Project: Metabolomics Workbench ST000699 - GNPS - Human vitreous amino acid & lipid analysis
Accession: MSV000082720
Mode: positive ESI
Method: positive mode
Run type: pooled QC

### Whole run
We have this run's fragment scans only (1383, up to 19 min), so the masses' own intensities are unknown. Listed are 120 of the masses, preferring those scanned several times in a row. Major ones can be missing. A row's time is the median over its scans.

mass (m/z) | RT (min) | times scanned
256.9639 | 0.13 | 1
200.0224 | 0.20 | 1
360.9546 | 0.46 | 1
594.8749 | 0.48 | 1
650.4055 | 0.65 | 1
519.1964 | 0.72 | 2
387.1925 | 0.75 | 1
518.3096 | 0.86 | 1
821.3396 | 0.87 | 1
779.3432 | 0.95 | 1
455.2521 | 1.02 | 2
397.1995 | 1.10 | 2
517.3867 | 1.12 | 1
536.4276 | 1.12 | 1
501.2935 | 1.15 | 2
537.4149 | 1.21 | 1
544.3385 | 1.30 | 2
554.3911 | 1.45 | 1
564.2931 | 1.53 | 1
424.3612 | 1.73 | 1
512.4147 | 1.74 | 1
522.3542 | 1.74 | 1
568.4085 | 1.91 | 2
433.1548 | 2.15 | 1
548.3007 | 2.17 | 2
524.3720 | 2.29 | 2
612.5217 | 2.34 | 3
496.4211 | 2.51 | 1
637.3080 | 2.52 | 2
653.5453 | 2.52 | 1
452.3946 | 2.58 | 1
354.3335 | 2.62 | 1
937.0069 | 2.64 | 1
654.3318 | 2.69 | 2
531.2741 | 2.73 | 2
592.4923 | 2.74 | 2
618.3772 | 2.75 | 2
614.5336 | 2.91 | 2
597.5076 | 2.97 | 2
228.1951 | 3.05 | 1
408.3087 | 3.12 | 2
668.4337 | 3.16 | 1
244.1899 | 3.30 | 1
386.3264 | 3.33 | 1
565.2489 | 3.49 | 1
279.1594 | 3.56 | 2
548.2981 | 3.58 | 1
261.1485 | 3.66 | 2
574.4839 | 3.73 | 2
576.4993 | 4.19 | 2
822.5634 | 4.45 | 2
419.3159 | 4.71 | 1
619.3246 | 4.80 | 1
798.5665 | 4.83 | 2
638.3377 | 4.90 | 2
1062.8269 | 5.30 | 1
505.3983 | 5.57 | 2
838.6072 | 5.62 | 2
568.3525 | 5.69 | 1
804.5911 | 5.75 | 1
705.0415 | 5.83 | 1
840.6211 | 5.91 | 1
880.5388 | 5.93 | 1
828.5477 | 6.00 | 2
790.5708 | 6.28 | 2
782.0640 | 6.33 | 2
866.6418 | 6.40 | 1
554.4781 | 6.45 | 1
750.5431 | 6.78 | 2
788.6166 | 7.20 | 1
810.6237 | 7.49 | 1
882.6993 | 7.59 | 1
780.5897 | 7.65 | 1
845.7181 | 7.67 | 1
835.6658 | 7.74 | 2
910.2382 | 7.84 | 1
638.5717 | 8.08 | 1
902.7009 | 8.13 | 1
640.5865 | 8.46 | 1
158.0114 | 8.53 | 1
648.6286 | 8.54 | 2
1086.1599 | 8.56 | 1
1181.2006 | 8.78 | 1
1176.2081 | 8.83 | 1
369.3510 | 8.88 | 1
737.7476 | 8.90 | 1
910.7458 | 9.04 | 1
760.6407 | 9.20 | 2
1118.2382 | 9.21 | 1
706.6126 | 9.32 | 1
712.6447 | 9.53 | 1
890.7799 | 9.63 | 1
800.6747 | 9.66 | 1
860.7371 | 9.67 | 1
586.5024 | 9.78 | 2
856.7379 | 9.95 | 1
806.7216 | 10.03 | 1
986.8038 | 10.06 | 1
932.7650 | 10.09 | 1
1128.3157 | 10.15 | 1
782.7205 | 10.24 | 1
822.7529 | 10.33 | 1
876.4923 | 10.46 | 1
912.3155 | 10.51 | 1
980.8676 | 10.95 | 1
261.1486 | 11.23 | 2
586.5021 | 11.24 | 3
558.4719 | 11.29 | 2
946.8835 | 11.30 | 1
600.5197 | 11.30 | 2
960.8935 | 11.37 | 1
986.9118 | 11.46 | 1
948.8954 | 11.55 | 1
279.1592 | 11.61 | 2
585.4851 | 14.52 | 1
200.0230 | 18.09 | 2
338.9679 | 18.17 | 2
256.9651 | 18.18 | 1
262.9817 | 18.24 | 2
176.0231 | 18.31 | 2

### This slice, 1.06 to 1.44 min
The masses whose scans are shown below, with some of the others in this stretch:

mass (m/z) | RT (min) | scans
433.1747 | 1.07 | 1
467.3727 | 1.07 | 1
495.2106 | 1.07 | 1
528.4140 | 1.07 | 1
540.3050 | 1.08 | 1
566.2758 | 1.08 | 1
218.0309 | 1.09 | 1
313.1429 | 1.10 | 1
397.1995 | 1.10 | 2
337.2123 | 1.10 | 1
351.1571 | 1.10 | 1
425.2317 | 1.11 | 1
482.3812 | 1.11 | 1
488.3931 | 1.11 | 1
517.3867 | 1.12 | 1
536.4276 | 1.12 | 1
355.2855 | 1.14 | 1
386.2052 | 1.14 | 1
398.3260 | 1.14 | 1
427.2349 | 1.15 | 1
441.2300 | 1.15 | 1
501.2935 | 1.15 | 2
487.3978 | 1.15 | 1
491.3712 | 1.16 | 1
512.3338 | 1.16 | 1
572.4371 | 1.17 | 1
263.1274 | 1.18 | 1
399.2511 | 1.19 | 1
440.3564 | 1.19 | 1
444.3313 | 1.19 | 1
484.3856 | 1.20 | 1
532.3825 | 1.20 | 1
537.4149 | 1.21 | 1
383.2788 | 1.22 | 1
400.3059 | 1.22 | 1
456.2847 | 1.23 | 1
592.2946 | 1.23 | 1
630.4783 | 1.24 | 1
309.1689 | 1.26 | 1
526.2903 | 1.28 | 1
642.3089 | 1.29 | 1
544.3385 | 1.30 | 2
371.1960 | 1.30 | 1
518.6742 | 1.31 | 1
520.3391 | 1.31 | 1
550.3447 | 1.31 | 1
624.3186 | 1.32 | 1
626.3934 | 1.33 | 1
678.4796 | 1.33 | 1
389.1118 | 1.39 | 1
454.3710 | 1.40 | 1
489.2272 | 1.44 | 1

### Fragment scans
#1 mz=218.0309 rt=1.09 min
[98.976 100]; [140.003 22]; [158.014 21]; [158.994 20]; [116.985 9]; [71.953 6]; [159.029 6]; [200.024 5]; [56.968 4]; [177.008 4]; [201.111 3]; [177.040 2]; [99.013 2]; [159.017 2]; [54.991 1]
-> Probably not a sample metabolite as such: calcium adduct ion, CaC6H12NO5+.

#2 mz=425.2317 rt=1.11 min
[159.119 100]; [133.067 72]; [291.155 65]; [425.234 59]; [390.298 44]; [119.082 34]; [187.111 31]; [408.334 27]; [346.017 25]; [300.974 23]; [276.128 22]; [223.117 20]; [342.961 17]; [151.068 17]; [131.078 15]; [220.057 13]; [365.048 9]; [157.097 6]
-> Best ion formula, uncertain: C26H33O5+. A better scan would help confirm this.

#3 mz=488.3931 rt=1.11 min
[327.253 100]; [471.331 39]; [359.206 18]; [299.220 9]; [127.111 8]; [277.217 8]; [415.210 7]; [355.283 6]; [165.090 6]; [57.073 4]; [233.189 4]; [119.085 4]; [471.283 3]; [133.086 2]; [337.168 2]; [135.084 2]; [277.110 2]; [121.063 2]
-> Best ion formula, uncertain: C27H54NO6+.
Annotated peaks: 127.111 C8H15O+; 165.090 C10H13O2+; 233.189 C16H25O+; 299.220 C17H31O4+; 327.253 C19H35O4+; 355.283 C21H39O4+

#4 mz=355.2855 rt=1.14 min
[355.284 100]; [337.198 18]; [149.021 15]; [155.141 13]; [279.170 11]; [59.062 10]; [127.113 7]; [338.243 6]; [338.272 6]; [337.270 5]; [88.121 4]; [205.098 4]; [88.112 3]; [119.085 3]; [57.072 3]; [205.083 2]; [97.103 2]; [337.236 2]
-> Best ion formula, uncertain: C21H39O4+. This spectrum alone may not be enough to confirm it.

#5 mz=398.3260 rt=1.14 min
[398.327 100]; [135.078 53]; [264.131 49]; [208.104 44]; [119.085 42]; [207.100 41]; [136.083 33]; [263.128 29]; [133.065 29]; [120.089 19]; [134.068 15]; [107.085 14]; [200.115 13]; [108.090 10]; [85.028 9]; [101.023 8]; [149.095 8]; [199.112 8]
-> Best ion formula, uncertain: C23H44NO4+.

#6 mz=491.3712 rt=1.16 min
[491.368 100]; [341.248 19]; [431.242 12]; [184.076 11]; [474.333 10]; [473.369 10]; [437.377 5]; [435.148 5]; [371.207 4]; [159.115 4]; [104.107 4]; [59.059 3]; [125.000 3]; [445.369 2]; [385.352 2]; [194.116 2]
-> By mass alone: 104.107 C5H14NO+, 59.059 C2H7N2+.

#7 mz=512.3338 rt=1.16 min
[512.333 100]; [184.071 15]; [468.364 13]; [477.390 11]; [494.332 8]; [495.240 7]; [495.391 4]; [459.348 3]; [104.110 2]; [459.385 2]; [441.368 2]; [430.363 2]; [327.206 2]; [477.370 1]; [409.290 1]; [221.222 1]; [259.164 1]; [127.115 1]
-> Best ion formula, uncertain: C24H51NO8P+.

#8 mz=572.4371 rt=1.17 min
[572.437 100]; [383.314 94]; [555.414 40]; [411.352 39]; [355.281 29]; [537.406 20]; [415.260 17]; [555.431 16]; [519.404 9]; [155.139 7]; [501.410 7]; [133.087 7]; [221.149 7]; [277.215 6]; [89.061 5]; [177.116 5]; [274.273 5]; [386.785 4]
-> Best ion formula, uncertain: C28H62NO10+. This spectrum alone may not be enough to confirm it.

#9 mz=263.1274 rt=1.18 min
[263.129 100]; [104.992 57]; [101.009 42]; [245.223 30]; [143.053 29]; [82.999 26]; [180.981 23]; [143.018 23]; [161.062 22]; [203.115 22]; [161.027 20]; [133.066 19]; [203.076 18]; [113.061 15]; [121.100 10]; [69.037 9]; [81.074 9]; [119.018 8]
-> Best ion formula, uncertain: C15H19O4+. This spectrum alone may not be enough to confirm it. Some main peaks are unassigned, so the spectrum may be mixed.

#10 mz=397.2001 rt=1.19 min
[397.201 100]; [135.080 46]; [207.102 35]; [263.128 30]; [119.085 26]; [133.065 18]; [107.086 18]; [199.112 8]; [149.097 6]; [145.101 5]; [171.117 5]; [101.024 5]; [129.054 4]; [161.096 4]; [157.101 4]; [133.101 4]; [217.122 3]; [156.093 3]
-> Best ion formula, uncertain: C24H29O5+.
Annotated peaks: 101.024 C4H5O3+; 107.086 C8H11+; 119.085 C9H11+; 129.054 C6H9O3+; 133.065 C9H9O+; 133.101 C10H13+; 135.080 C9H11O+; 145.101 C11H13+; 149.097 C10H13O+; 157.101 C12H13+; 161.096 C11H13O+; 171.117 C13H15+; 199.112 C14H15O+; 207.102 C12H15O3+; 217.122 C14H17O2+; 263.128 C15H19O4+; 397.201 C24H29O5+ precursor
Possible structures for C24H30O6 [M+H-H2O]+ (probability): Dimethyldibenzylidene sorbitol, Cc1ccc(C2OC3COC(c4ccc(C)c(C)c4)OC3C(C(O)CO)O2)cc1C: 10%; Cc1cc(C)cc(C2OC3COC(c4cc(C)cc(C)c4)OC3C(C(O)CO)O2)c1: 3%; none of these: 87%

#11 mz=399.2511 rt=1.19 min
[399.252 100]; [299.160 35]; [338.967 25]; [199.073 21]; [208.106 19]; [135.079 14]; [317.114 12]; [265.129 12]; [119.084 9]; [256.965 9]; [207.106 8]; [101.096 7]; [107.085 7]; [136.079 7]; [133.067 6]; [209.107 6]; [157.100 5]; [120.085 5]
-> [M+H]+ of C18H39O7P; best candidate, uncertain: Tri(butoxyethyl)phosphate, CCCCOCCOP(=O)(OCCOCCCC)OCCOCCCC.

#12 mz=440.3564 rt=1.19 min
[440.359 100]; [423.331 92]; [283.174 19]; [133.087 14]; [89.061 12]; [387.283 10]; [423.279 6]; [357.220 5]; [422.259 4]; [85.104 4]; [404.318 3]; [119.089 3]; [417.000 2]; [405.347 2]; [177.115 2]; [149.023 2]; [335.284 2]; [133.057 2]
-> C22H50NO7+; most likely C22H46O7 as [M+NH4]+. No structure assigned. Likely class: Organooxygen compounds. A better scan would help confirm this.
Annotated peaks: 133.087 C6H13O3+; 283.174 C12H27O7+; 423.331 C22H47O7+ (NH3 lost); 440.359 C22H50NO7+ precursor
Possible structures for C22H46O7 [M+NH4]+ (probability): CCCCCCCCCCOCCOCCOCCOCCOCCOCCO: 45%; CC(C)CCCCCCCOCCOCCOCCOCCOCCOCCO: 3%; CCCCCC(CCC)COCCOCCOCCOCCOCCOCCO: 3%; none of these: 49%

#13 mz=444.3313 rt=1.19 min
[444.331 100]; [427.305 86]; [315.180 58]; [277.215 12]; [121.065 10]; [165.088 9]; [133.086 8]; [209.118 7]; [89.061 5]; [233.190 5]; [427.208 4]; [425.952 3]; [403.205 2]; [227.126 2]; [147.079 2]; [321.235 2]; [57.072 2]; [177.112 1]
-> Likely CC(C)(C)CC(C)(C)c1ccc(OCCOCCOCCOCCOCCO)cc1 (C24H42O6, [M+NH4]+). Likely class: Benzene and substituted derivatives.
Annotated peaks: 121.065 C8H9O+; 209.118 C12H17O3+; 233.190 C16H25O+ (*CCOc1ccc(C(C)(C)CC(C)(C)C)cc1); 315.180 C16H27O6+ (*c1ccc(OCCOCCOCCOCCOCCO)cc1); 427.305 C24H43O6+ (NH3 lost); 444.331 C24H46NO6+ precursor
Possible structures for C24H42O6 [M+NH4]+ (probability): CC(C)(C)CC(C)(C)c1ccc(OCCOCCOCCOCCOCCO)cc1: 77%; none of these: 23%

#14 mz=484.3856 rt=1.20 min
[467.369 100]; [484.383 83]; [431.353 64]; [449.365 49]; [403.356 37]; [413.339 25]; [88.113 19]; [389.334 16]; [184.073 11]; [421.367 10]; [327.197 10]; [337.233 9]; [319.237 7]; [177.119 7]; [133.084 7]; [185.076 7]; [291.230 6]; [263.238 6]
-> Best ion formula, uncertain: C24H54NO8+. A better scan would help confirm this. Some main peaks are unassigned, so the spectrum may be mixed.

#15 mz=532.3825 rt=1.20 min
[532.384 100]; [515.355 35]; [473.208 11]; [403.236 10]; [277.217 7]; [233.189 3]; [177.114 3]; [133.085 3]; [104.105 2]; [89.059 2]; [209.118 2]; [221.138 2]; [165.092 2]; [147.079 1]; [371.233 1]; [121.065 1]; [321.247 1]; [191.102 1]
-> Likely CC(C)(C)CC(C)(C)c1ccc(OCCOCCOCCOCCOCCOCCOCCO)cc1 (C28H50O8, [M+NH4]+). Likely class: Benzene and substituted derivatives.
Annotated peaks: 209.118 C12H17O3+; 233.189 C16H25O+ (*CCOc1ccc(C(C)(C)CC(C)(C)C)cc1); 277.217 C18H29O2+ (*CCOCCOc1ccc(C(C)(C)CC(C)(C)C)cc1); 403.236 C20H35O8+ (*c1ccc(OCCOCCOCCOCCOCCOCCOCCO)cc1); 515.355 C28H51O8+ (NH3 lost); 532.384 C28H54NO8+ precursor
Possible structures for C28H50O8 [M+NH4]+ (probability): CC(C)(C)CC(C)(C)c1ccc(OCCOCCOCCOCCOCCOCCOCCO)cc1: 71%; CCCCCC(C)(C)c1ccc(OCCOCCOCCOCCOCCOCCOCCO)cc1: 3%; none of these: 26%

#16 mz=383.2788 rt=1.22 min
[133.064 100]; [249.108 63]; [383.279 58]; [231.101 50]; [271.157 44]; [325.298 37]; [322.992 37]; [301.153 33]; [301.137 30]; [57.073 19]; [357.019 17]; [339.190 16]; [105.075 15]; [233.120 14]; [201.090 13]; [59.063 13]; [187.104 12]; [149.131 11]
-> The ion is C22H39O5+. Another ion of the same compound would help confirm this.

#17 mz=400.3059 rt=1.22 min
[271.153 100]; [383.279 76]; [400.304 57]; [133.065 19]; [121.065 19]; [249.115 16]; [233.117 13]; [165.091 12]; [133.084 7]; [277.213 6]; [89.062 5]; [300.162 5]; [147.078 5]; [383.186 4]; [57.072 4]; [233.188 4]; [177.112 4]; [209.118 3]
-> [M+NH4]+ of C22H38O5; best candidate, uncertain: Triton X-45(n=4), CC(C)(C)CC(C)(C)c1ccc(OCCOCCOCCOCCO)cc1. Likely class: Benzene and substituted derivatives.
Annotated peaks: 121.065 C8H9O+; 133.065 C9H9O+; 165.091 C10H13O2+; 271.153 C14H23O5+; 383.279 C22H39O5+ (NH3 lost); 400.304 C22H42NO5+ precursor
Possible structures for C22H38O5 [M+NH4]+ (probability): Triton X-45(n=4), CC(C)(C)CC(C)(C)c1ccc(OCCOCCOCCOCCO)cc1: 67%; CCCCCC(C)(C)c1ccc(OCCOCCOCCOCCO)cc1: 3%; none of these: 30%

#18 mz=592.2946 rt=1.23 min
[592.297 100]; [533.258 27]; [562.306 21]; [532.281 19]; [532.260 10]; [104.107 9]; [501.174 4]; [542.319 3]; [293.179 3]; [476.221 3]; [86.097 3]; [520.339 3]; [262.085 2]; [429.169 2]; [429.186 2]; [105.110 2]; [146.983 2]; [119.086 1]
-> By mass alone: 119.086 C9H11+, 104.107 C5H14NO+, 86.097 C5H12N+.

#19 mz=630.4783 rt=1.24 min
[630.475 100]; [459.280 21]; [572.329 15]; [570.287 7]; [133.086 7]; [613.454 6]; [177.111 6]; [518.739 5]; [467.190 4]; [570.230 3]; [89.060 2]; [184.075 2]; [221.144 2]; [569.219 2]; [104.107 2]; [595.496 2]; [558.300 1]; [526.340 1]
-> Losses from the precursor: NH3 to 613.454. By mass alone: 104.107 C5H14NO+, 89.060 C4H9O2+.

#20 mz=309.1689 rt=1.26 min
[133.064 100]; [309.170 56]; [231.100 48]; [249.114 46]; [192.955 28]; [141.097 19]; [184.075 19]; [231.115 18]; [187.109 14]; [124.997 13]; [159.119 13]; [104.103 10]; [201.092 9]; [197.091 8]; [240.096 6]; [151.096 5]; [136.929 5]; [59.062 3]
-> Best ion formula, uncertain: C17H25O5+. A better scan would help confirm this.

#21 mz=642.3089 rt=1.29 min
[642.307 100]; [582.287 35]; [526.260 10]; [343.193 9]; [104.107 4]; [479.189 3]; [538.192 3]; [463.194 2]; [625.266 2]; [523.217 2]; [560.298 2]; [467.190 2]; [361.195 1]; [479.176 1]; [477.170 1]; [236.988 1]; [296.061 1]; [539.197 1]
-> Losses from the precursor: C2H4O2 to 582.287. By mass alone: 104.107 C5H14NO+.

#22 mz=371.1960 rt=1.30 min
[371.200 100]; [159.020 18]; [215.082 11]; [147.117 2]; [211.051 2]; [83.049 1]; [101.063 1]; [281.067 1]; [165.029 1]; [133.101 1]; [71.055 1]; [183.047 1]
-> Reads as metal adduct ion.

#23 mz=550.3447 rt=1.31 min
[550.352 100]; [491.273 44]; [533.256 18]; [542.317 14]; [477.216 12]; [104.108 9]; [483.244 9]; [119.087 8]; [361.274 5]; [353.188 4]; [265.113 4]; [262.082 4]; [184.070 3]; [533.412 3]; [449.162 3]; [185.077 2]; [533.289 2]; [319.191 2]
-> Losses from the precursor: C3H9N to 491.273. By mass alone: 104.108 C5H14NO+.

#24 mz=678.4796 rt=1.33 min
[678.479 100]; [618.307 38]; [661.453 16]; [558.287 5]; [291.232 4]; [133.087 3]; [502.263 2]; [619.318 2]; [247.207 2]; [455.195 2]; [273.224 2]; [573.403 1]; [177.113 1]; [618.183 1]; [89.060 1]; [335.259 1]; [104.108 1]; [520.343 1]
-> The ion is C35H68NO11+.

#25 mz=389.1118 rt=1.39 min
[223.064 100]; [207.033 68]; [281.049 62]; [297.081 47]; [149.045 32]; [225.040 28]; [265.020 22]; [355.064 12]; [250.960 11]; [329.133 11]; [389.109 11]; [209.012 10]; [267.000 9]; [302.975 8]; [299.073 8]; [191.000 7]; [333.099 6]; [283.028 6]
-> Reads as siloxane background ion.

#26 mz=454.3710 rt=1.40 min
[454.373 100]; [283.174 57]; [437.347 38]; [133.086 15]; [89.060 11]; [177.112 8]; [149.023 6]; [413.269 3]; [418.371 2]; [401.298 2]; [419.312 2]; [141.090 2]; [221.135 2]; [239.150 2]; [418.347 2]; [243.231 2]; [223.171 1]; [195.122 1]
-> [M+NH4]+ of C23H48O7; a weak lead is CCCCCCCCCCCOCCOCCOCCOCCOCCOCCO or something close to it.
Annotated peaks: 89.060 C4H9O2+; 133.086 C6H13O3+; 177.112 C8H17O4+; 283.174 C12H27O7+; 437.347 C23H49O7+ (NH3 lost); 454.373 C23H52NO7+ precursor
Possible structures for C23H48O7 [M+NH4]+ (probability): CCCCCCCCCCCOCCOCCOCCOCCOCCOCCO: 39%; CCCCCCCCCC(C)OCCOCCOCCOCCOCCOCCO (in silico): 3%; none of these: 58%

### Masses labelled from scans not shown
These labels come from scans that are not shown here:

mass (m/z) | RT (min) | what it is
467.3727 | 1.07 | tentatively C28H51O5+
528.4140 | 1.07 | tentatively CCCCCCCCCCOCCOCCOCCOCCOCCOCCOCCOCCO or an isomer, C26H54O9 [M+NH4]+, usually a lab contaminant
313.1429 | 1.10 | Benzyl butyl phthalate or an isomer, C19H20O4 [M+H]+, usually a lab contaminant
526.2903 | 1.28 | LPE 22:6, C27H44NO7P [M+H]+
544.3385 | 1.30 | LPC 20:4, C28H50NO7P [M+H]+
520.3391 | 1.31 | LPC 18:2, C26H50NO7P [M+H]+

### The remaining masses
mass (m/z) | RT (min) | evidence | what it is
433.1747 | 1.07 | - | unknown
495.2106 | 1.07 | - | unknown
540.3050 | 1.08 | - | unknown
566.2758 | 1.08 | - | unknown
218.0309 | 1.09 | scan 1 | probably a calcium adduct ion
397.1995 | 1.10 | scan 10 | tentatively C24H29O5+
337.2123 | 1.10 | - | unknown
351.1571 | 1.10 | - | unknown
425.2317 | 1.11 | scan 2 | tentatively C26H33O5+
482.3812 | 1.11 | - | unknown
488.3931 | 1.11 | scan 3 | tentatively C27H54NO6+
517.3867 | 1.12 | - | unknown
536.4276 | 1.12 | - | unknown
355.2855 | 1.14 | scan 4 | tentatively C21H39O4+
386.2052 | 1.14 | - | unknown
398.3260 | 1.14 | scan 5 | tentatively C23H44NO4+
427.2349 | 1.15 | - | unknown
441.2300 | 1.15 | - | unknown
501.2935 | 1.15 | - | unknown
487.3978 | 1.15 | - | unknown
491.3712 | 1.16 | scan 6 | unknown
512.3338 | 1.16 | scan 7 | tentatively C24H51NO8P+
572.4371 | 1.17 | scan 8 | tentatively C28H62NO10+
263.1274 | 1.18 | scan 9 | tentatively C15H19O4+ (the spectrum may be mixed)
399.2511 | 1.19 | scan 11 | tentatively Tri(butoxyethyl)phosphate, C18H39O7P [M+H]+, usually a lab contaminant
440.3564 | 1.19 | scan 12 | probably C22H46O7 [M+NH4]+
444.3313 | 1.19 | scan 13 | likely CC(C)(C)CC(C)(C)c1ccc(OCCOCCOCCOCCOCCO)cc1, C24H42O6 [M+NH4]+, usually a lab contaminant
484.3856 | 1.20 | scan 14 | tentatively C24H54NO8+ (the spectrum may be mixed)
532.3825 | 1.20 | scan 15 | likely CC(C)(C)CC(C)(C)c1ccc(OCCOCCOCCOCCOCCOCCOCCO)cc1, C28H50O8 [M+NH4]+, usually a lab contaminant
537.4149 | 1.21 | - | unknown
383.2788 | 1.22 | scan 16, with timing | probably [M+H]+ of the molecule that gives 400.3059 (tentatively Triton X-45(n=4)), usually a lab contaminant
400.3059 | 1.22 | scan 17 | tentatively Triton X-45(n=4), C22H38O5 [M+NH4]+, usually a lab contaminant
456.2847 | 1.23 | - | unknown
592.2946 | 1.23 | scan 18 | unknown
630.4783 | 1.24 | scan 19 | unknown
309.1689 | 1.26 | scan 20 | tentatively C17H25O5+
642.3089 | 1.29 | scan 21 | unknown
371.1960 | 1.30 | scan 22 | probably a metal adduct ion
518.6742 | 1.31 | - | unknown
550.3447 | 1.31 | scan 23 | unknown
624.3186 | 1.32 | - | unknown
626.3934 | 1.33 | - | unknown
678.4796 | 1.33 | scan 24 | probably C35H68NO11+
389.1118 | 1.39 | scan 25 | probably a siloxane background ion
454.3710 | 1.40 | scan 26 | tentatively CCCCCCCCCCCOCCOCCOCCOCCOCCOCCO or an isomer, C23H48O7 [M+NH4]+, usually a lab contaminant
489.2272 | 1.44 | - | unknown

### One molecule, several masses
- At 1.22 min, 2 masses probably come from one molecule, tentatively Triton X-45(n=4) (C22H38O5), usually a lab contaminant: 400.3059 [M+NH4]+ and 383.2788 [M+H]+.